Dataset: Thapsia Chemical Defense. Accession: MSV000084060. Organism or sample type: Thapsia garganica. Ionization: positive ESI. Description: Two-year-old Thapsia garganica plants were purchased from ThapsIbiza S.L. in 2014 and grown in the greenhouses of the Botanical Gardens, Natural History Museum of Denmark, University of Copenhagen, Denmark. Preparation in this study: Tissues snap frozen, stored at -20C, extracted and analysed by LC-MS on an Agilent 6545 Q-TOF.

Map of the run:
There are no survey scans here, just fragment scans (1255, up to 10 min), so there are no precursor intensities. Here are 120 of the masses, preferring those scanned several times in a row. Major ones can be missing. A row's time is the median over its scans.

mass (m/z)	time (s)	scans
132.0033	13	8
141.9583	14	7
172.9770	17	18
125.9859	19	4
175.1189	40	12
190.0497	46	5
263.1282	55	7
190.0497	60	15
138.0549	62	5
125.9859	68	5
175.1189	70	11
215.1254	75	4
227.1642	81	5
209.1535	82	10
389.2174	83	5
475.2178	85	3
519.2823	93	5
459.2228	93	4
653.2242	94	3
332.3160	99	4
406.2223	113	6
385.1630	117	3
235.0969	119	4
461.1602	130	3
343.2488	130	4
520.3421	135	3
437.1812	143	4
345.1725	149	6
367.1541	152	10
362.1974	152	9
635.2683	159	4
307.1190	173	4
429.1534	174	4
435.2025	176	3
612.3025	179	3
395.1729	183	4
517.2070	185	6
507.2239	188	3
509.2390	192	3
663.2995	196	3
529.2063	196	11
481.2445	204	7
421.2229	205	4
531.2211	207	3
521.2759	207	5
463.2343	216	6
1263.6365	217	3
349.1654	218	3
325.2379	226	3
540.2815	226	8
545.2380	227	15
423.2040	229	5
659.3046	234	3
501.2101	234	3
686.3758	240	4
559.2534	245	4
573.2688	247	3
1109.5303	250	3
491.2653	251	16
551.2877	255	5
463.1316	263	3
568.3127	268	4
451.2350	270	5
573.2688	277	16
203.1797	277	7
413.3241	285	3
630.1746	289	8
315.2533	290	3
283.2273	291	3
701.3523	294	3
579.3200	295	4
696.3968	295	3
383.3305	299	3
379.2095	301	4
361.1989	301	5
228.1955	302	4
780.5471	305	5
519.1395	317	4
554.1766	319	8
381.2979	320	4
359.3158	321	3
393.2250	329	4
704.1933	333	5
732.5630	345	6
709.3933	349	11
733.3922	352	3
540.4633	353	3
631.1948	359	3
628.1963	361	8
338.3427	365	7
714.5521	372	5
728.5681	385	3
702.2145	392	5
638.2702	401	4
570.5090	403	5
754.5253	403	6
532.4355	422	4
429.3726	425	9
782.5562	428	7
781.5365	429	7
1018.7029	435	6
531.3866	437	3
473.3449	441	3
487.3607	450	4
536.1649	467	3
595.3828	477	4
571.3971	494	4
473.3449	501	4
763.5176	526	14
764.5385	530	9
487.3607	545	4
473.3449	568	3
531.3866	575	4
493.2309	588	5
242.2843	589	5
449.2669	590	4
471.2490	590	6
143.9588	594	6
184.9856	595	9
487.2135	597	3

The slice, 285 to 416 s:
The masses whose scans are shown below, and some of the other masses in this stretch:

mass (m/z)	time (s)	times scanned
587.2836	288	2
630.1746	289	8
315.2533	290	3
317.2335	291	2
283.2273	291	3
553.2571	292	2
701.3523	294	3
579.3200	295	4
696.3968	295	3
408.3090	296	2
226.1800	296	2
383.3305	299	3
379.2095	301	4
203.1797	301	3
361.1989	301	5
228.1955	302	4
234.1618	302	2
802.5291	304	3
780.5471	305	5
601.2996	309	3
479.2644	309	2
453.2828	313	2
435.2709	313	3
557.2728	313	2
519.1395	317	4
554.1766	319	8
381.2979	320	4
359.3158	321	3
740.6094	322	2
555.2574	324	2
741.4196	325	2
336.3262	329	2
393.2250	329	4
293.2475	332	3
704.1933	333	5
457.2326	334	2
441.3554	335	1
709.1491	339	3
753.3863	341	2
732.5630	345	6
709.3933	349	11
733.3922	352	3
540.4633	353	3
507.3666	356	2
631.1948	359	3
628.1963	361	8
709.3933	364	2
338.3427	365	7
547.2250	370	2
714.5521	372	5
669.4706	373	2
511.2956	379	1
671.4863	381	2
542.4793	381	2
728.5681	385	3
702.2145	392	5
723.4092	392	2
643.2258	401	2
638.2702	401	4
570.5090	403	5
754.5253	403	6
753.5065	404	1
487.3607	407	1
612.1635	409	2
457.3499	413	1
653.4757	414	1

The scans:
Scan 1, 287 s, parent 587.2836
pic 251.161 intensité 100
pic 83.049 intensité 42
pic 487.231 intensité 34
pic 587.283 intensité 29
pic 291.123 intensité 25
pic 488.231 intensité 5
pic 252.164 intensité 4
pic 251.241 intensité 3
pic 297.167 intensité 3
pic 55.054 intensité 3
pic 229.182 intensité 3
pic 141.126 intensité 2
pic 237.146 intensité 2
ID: Ion C30H44NaO10+, likely [M+Na]+ of C30H44O10; structure open. Confidence 0.98. Likely class: Benzodioxoles.
Peak assignments:
  83.049 C5H7O+
  251.161 C13H24NaO3+
  291.123 C16H19O5+
  587.283 C30H44NaO10+ (precursor)

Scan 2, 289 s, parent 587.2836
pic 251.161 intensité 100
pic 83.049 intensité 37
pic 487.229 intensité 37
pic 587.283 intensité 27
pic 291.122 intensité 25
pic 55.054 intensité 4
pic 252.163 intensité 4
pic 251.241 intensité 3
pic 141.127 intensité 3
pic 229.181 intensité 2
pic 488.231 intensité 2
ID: Ion C30H44NaO10+, likely [M+Na]+ of C30H44O10; structure open. Confidence 0.98.
Peak assignments:
  55.054 C4H7+
  83.049 C5H7O+
  251.161 C13H24NaO3+
  291.122 C16H19O5+
  587.283 C30H44NaO10+ (precursor)

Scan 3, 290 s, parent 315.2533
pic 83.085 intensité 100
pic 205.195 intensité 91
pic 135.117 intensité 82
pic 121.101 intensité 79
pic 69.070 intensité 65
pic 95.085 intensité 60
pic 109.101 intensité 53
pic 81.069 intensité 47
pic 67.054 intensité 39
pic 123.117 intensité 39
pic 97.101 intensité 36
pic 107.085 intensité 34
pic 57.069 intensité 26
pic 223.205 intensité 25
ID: Ion C18H35O4+, likely [M+H]+ of C18H34O4; structure open. Confidence 0.96. Likely class: Glycerolipids.
Peak assignments:
  57.069 C4H9+
  67.054 C5H7+
  69.070 C5H9+
  81.069 C6H9+
  83.085 C6H11+
  95.085 C7H11+
  97.101 C7H13+
  107.085 C8H11+
  109.101 C8H13+
  121.101 C9H13+
  123.117 C9H15+
  135.117 C10H15+
  205.195 C15H25+
  223.205 C15H27O+ (C3H8O3 lost)

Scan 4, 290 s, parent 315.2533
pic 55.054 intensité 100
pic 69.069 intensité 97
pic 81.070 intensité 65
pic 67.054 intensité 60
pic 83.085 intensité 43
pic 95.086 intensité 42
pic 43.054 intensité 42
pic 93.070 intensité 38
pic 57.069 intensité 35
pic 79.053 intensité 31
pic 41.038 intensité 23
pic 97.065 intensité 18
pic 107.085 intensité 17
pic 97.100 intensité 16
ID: Ion C18H35O4+, likely [M+H]+ of C18H34O4; structure open. Confidence 0.87.
Peak assignments:
  41.038 C3H5+
  43.054 C3H7+
  55.054 C4H7+
  57.069 C4H9+
  67.054 C5H7+
  69.069 C5H9+
  79.053 C6H7+
  81.070 C6H9+
  83.085 C6H11+
  93.070 C7H9+
  95.086 C7H11+
  97.065 C6H9O+
  97.100 C7H13+
  107.085 C8H11+

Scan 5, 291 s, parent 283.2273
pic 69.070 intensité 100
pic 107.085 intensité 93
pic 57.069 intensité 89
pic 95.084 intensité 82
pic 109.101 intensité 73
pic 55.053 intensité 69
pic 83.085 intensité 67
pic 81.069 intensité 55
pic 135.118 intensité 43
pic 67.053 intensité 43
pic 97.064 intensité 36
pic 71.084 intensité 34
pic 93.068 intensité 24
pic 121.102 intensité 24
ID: Ion formula C17H31O3+; adduct and structure open. Confidence 0.99.
Peak assignments:
  55.053 C4H7+
  57.069 C4H9+
  69.070 C5H9+
  71.084 C5H11+
  81.069 C6H9+
  83.085 C6H11+
  95.084 C7H11+
  97.064 C6H9O+
  107.085 C8H11+
  109.101 C8H13+

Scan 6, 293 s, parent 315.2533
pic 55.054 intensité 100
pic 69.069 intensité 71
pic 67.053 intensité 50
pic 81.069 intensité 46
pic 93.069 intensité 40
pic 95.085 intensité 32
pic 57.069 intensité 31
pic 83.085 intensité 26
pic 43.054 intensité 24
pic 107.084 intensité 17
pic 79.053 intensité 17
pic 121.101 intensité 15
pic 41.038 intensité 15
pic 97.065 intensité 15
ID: Ion C18H35O4+, likely [M+H]+ of C18H34O4; structure open. Confidence 0.87. Likely class: Fatty Acyls.
Peak assignments:
  41.038 C3H5+
  43.054 C3H7+
  55.054 C4H7+
  57.069 C4H9+
  67.053 C5H7+
  69.069 C5H9+
  79.053 C6H7+
  81.069 C6H9+
  83.085 C6H11+
  93.069 C7H9+
  95.085 C7H11+
  97.065 C6H9O+
  107.084 C8H11+
  121.101 C9H13+

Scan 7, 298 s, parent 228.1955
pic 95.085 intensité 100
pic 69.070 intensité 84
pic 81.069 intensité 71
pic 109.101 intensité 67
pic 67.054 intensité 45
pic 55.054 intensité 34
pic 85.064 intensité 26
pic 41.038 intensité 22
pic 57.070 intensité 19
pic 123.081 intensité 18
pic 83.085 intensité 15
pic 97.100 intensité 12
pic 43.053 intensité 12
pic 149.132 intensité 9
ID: Ion formula C13H26NO2+; adduct and structure open. Confidence 1.00.
Peak assignments:
  41.038 C3H5+
  43.053 C3H7+
  55.054 C4H7+
  57.070 C4H9+
  67.054 C5H7+
  69.070 C5H9+
  81.069 C6H9+
  83.085 C6H11+
  85.064 C5H9O+
  95.085 C7H11+
  109.101 C8H13+
  123.081 C8H11O+
  149.132 C11H17+

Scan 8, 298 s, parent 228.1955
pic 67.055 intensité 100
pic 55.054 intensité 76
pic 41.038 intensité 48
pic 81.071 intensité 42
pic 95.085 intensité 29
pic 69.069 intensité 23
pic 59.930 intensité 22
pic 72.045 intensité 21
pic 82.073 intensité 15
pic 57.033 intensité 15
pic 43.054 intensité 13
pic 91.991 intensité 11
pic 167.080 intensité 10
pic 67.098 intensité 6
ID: Ion C13H26NO2+, likely [M+H]+ of C13H25NO2; structure open. Confidence 0.93.
Peak assignments:
  41.038 C3H5+
  43.054 C3H7+
  55.054 C4H7+
  57.033 C3H5O+
  67.055 C5H7+
  69.069 C5H9+
  72.045 C3H6NO+
  81.071 C6H9+
  95.085 C7H11+
Chance of each structure for C13H25NO2 [M+H]+:
  0.09 13-oxotridecanamide, NC(=O)CCCCCCCCCCCC=O
  0.06 12-oxotridecanamide, CC(=O)CCCCCCCCCCC(N)=O
  0.85 not listed

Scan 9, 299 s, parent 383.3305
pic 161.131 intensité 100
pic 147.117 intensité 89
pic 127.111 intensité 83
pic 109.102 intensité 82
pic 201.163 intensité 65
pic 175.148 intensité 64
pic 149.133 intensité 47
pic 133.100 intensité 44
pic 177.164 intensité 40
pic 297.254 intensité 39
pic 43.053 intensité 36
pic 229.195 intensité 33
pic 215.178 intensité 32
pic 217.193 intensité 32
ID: Ion formula C27H43O+; adduct and structure open. Confidence 0.94.
Peak assignments:
  109.102 C8H13+
  127.111 C8H15O+
  133.100 C10H13+
  147.117 C11H15+
  149.133 C11H17+
  175.148 C13H19+
  177.164 C13H21+
  201.163 C15H21+
  229.195 C17H25+

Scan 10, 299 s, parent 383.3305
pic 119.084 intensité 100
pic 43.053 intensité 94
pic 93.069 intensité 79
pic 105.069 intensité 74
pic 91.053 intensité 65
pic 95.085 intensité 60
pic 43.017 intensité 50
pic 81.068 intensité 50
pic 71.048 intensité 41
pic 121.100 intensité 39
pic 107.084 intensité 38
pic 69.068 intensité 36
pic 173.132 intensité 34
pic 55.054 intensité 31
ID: Ion formula C27H43O+; adduct and structure open. Confidence 0.99.
Peak assignments:
  43.017 C2H3O+
  43.053 C3H7+
  55.054 C4H7+
  71.048 C4H7O+
  91.053 C7H7+
  93.069 C7H9+
  95.085 C7H11+
  105.069 C8H9+
  119.084 C9H11+
  121.100 C9H13+
  173.132 C13H17+
Chance of each structure for C27H42O [M+H]+:
  0.25 CC(C)C(=O)CCC(C)C1CCC2C3=CC=C4CCCCC4(C)C3CCC21C
  0.07 C=C1CCCCC1=CC=C1CCCC2(C)C1CCC2C(C)CCC(=O)C(C)C
  0.06 CCCC(=O)CCC(C)C1=CCC2C3CC=C4CCCCC4(C)C3CCC12C
  0.62 not listed

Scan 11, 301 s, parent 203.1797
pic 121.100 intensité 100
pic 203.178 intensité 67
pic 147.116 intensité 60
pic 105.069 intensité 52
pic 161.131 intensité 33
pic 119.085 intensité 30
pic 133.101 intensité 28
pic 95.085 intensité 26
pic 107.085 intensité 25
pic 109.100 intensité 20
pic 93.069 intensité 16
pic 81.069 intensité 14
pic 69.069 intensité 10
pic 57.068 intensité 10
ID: Ion formula C15H23+; adduct and structure open. Confidence 1.00.
Peak assignments:
  69.069 C5H9+
  81.069 C6H9+
  93.069 C7H9+
  95.085 C7H11+
  105.069 C8H9+ (C7H14 lost)
  107.085 C8H11+ (C7H12 lost)
  109.100 C8H13+ (C7H10 lost)
  119.085 C9H11+ (C6H12 lost)
  121.100 C9H13+ (C6H10 lost)
  133.101 C10H13+ (C5H10 lost)
  147.116 C11H15+ (C4H8 lost)
  161.131 C12H17+ (C3H6 lost)
  203.178 C15H23+ (precursor)

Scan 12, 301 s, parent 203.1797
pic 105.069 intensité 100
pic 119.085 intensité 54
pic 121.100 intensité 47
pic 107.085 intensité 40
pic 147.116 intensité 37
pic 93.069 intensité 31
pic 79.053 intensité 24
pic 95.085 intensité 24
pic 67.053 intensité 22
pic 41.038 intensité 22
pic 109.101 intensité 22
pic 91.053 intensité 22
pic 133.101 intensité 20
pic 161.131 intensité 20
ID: Ion formula C15H23+; adduct and structure open. Confidence 1.00.
Peak assignments:
  41.038 C3H5+
  79.053 C6H7+
  91.053 C7H7+
  93.069 C7H9+
  95.085 C7H11+
  105.069 C8H9+ (C7H14 lost)
  107.085 C8H11+ (C7H12 lost)
  109.101 C8H13+ (C7H10 lost)
  119.085 C9H11+ (C6H12 lost)
  121.100 C9H13+ (C6H10 lost)
  133.101 C10H13+ (C5H10 lost)
  147.116 C11H15+ (C4H8 lost)
  161.131 C12H17+ (C3H6 lost)

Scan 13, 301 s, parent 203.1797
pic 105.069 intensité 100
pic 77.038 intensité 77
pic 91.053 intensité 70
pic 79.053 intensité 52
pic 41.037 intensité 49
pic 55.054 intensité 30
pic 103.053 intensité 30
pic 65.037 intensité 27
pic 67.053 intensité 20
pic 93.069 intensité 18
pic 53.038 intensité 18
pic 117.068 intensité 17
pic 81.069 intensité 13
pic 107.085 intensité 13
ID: Ion formula C15H23+; adduct and structure open. Confidence 1.00.
Peak assignments:
  53.038 C4H5+
  55.054 C4H7+
  77.038 C6H5+
  79.053 C6H7+
  81.069 C6H9+
  91.053 C7H7+
  93.069 C7H9+
  103.053 C8H7+
  105.069 C8H9+ (C7H14 lost)
  107.085 C8H11+ (C7H12 lost)

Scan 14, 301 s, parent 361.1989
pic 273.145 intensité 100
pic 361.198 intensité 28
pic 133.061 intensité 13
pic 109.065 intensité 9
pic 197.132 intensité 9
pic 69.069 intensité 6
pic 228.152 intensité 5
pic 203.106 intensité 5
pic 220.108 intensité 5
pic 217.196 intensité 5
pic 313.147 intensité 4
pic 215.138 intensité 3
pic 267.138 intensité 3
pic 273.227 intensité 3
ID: Ion C19H30NaO5+, likely [M+Na]+ of C19H30O5; structure open. Confidence 0.95.
Peak assignments:
  69.069 C5H9+
  109.065 C7H9O+
  133.061 C7H10NaO+
  197.132 C15H17+
  203.106 C13H15O2+
  217.196 C16H25+
  273.145 C15H22NaO3+ (C4H8O2 lost)
  361.198 C19H30NaO5+ (precursor)

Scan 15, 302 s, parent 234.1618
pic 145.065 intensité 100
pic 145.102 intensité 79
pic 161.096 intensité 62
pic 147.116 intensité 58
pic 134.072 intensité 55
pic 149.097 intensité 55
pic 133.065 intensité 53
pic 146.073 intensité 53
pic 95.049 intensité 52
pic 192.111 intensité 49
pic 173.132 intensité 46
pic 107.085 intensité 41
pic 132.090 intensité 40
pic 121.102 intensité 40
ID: Fragments with one fitting formula: 173.132 C13H17+, 95.049 C6H7O+.

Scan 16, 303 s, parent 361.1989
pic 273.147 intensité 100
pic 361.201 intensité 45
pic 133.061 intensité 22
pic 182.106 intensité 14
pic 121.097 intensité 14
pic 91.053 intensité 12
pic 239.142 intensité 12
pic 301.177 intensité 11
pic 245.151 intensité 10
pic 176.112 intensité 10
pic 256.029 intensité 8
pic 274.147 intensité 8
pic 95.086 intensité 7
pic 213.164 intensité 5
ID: Ion formula C19H30NaO5+; adduct and structure open. Confidence 0.97.
Peak assignments:
  95.086 C7H11+
  213.164 C16H21+
  239.142 C17H19O+
  245.151 C14H22NaO2+
  273.147 C17H21O3+
  301.177 C17H26NaO3+ (C2H4O2 lost)
  361.201 C19H30NaO5+ (precursor)

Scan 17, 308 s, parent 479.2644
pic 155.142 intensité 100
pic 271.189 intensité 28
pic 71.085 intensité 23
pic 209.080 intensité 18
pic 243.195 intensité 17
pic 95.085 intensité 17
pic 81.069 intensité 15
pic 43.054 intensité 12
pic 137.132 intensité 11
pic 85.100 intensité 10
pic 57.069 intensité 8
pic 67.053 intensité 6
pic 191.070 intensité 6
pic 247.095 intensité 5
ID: Tentative composition C26H39O8+. Confidence 0.76.
Peak assignments:
  43.054 C3H7+
  57.069 C4H9+
  67.053 C5H7+
  71.085 C5H11+
  81.069 C6H9+
  85.100 C6H13+
  95.085 C7H11+
  137.132 C10H17+
  155.142 C10H19O+
  191.070 C11H11O3+
  209.080 C11H13O4+
  243.195 C14H27O3+
  247.095 C14H15O4+
  271.189 C15H27O4+

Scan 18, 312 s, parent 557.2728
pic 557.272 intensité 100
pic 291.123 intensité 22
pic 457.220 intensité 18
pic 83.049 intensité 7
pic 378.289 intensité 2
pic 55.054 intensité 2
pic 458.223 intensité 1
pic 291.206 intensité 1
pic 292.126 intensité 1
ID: Ion C29H42NaO9+, likely [M+Na]+ of C29H42O9; structure open. Confidence 0.94.
Peak assignments:
  55.054 C4H7+
  83.049 C5H7O+
  291.123 C16H19O5+
  557.272 C29H42NaO9+ (precursor)

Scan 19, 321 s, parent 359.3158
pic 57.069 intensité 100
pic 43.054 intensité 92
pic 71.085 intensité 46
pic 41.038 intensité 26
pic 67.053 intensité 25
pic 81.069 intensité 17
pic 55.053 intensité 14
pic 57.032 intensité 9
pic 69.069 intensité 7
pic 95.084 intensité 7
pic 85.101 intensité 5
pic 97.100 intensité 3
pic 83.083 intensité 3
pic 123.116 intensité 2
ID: Ion C21H43O4+, likely [M+H]+ of C21H42O4; structure open. Confidence 0.99. Likely class: Glycerolipids.
Peak assignments:
  41.038 C3H5+
  43.054 C3H7+
  55.053 C4H7+
  57.069 C4H9+
  67.053 C5H7+
  71.085 C5H11+
  81.069 C6H9+
  85.101 C6H13+

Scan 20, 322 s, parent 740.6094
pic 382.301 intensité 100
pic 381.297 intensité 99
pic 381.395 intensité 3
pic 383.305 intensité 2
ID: Tentative composition C42H84NaO8+. What was isolated is the M+1 isotope of that ion.

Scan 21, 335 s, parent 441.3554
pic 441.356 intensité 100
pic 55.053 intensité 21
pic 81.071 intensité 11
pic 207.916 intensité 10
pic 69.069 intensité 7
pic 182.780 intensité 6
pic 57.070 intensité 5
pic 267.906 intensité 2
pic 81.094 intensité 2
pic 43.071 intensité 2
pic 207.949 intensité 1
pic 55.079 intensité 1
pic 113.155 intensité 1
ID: Fragments with one fitting formula: 69.069 C5H9+, 57.070 C4H9+, 55.053 C4H7+.

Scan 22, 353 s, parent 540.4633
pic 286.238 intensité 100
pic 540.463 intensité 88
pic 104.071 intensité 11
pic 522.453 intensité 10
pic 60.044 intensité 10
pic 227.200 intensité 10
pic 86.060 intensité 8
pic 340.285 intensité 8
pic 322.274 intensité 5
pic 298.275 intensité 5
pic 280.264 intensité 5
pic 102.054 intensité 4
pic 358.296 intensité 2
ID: Tentative composition C32H62NO5+. Confidence 0.77.
Peak assignments:
  60.044 C2H6NO+
  86.060 C4H8NO+
  104.071 C4H10NO2+
  227.200 C14H27O2+
  280.264 C18H34NO+
  286.238 C16H32NO3+
  298.275 C18H36NO2+
  322.274 C20H36NO2+
  340.285 C20H38NO3+
  522.453 C32H60NO4+ (H2O lost)
  540.463 C32H62NO5+ (precursor)

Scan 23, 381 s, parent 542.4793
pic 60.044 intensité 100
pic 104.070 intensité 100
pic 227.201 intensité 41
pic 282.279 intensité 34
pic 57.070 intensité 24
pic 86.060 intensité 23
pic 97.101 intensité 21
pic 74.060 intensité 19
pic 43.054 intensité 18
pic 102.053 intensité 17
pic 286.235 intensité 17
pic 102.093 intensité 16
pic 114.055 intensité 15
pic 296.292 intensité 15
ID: Tentative composition C32H64NO5+. A better scan would help confirm this. Confidence 0.76.
Peak assignments:
  43.054 C3H7+
  57.070 C4H9+
  60.044 C2H6NO+
  74.060 C3H8NO+
  86.060 C4H8NO+
  97.101 C7H13+
  104.070 C4H10NO2+
  114.055 C5H8NO2+
  227.201 C14H27O2+
  282.279 C18H36NO+

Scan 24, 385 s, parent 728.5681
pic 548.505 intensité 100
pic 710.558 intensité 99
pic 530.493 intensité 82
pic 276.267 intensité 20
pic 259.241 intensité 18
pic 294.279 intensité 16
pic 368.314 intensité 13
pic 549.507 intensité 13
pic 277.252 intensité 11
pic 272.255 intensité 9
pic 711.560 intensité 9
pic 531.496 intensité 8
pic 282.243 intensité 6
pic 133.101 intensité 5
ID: Ion C41H78NO9+, likely [M+H]+ of C41H77NO9; structure open. Confidence 0.92.
Peak assignments:
  133.101 C10H13+
  259.241 C19H31+
  276.267 C19H34N+
  277.252 C19H33O+
  282.243 C17H32NO2+
  294.279 C19H36NO+
  368.314 C22H42NO3+
  530.493 C35H64NO2+
  548.505 C35H66NO3+
  710.558 C41H76NO8+ (H2O lost)

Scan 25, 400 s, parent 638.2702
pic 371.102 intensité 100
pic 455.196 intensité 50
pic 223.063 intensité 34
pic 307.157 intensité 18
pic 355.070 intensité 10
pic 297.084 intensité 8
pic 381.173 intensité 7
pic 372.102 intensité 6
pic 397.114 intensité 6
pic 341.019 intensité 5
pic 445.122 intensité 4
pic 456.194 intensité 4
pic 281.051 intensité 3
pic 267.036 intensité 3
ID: Reads as siloxane background ion. Confidence 0.95.

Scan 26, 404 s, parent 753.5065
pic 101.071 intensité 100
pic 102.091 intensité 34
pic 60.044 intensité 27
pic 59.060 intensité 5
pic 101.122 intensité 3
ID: Formula candidates: C44H69N2O8+ 0.08. Fragments with one fitting formula: 101.071 C4H9N2O+, 60.044 C2H6NO+, 59.060 C2H7N2+.

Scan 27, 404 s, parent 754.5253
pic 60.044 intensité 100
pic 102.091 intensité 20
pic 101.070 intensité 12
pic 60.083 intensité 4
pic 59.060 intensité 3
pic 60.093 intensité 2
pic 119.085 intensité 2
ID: Fragments with one fitting formula: 101.070 C4H9N2O+, 60.044 C2H6NO+.

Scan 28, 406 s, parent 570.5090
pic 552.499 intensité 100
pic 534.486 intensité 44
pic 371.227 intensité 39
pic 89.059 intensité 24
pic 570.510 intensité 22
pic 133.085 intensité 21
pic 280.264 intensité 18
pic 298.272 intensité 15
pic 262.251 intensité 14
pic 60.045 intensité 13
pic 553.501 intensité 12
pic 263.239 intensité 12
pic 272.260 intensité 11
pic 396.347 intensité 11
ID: Tentatively the lipid Cer 34:1;O4 (C34H67NO5, [M+H]+). Confidence 0.62.
Peak assignments:
  280.264 C18H34NO+
  298.272 C18H36NO2+
  396.347 C24H46NO3+
  534.486 C34H64NO3+ (2 H2O lost)
  552.499 C34H66NO4+ (H2O lost)
  570.510 C34H68NO5+ (precursor)

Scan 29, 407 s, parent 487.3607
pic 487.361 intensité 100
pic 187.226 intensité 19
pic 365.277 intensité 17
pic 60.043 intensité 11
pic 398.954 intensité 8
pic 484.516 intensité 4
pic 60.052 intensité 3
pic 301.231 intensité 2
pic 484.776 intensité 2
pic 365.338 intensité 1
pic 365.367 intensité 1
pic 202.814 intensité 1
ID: Tentative composition C25H52NaO7+. A better scan would help confirm this.

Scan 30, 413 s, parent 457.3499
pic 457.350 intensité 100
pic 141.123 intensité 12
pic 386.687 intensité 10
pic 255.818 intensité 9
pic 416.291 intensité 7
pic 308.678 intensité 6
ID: Tentative composition C24H50NaO6+. A better scan would help confirm this.

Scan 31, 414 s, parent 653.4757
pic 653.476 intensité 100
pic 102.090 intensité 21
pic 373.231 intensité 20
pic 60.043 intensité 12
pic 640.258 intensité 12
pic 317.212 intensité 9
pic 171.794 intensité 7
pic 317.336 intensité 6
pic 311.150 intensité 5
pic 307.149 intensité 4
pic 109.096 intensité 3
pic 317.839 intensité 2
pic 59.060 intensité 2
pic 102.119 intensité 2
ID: Tentative composition C39H66NaO6+. A better scan would help confirm this.

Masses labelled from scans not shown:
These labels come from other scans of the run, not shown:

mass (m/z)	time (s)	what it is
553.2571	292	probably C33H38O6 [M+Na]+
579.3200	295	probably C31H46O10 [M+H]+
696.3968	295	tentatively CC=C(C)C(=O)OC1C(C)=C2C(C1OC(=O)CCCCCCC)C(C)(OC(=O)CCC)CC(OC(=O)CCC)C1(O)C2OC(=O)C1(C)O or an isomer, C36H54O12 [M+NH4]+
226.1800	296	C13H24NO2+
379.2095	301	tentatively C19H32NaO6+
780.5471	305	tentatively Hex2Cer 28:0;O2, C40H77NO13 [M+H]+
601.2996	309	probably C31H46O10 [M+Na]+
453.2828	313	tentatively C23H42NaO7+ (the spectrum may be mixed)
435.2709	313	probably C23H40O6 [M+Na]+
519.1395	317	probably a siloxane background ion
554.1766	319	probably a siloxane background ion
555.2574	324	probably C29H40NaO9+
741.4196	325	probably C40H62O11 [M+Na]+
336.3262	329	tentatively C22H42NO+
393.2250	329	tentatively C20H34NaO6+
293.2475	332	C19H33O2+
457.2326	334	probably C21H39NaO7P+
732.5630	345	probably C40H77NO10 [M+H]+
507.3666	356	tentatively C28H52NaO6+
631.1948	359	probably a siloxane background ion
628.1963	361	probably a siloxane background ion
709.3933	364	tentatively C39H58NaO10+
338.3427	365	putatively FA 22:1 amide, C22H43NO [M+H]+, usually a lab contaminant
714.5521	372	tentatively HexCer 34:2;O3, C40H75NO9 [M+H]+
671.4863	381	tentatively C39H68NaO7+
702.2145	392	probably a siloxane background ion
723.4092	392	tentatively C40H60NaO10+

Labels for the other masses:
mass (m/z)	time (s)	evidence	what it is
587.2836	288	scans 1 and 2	probably C30H44O10 [M+Na]+
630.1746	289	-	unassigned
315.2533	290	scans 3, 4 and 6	probably C18H34O4 [M+H]+
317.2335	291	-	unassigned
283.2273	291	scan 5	C17H31O3+
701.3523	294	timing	probably [M+Na]+ of the molecule that gives 696.3968 (C36H54O12)
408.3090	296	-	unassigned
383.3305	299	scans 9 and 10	C27H43O+
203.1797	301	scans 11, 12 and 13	C15H23+
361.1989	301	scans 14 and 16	probably C19H30O5 [M+Na]+
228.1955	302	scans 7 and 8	probably C13H25NO2 [M+H]+
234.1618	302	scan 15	unassigned
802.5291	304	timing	probably [M+Na]+ of the molecule that gives 780.5471 (tentatively Hex2Cer 28:0;O2)
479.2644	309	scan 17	tentatively C26H39O8+
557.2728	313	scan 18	probably C29H42O9 [M+Na]+
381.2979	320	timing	probably [M+Na]+ of the molecule that gives 359.3158 (C21H42O4)
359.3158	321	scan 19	probably C21H42O4 [M+H]+
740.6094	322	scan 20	perhaps an isotope peak of C42H84NaO8+
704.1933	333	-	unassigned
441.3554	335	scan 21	unassigned
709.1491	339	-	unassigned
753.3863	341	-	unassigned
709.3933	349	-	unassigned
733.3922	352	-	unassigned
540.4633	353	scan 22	tentatively C32H62NO5+
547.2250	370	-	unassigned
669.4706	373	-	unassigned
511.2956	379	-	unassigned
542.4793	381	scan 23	tentatively C32H64NO5+
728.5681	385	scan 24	probably C41H77NO9 [M+H]+
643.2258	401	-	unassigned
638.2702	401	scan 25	probably a siloxane background ion
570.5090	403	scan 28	tentatively Cer 34:1;O4, C34H67NO5 [M+H]+
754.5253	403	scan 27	unassigned
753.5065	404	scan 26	unassigned
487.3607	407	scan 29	tentatively C25H52NaO7+
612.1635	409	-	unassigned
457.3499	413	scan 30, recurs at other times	tentatively C24H50NaO6+ (perhaps background, or a peak's tail)
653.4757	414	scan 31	tentatively C39H66NaO6+

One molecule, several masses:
- At 295 s, 2 masses probably come from one molecule, tentatively CC=C(C)C(=O)OC1C(C)=C2C(C1OC(=O)CCCCCCC)C(C)(OC(=O)CCC)CC(OC(=O)CCC)C1(O)C2OC(=O)C1(C)O or an isomer (C36H54O12): 696.3968 [M+NH4]+ and 701.3523 [M+Na]+.
- At 305 s, 2 masses probably come from one molecule, tentatively Hex2Cer 28:0;O2 (C40H77NO13): 780.5471 [M+H]+ and 802.5291 [M+Na]+.
- At 321 s, 2 masses probably come from one molecule, C21H42O4: 359.3158 [M+H]+ and 381.2979 [M+Na]+.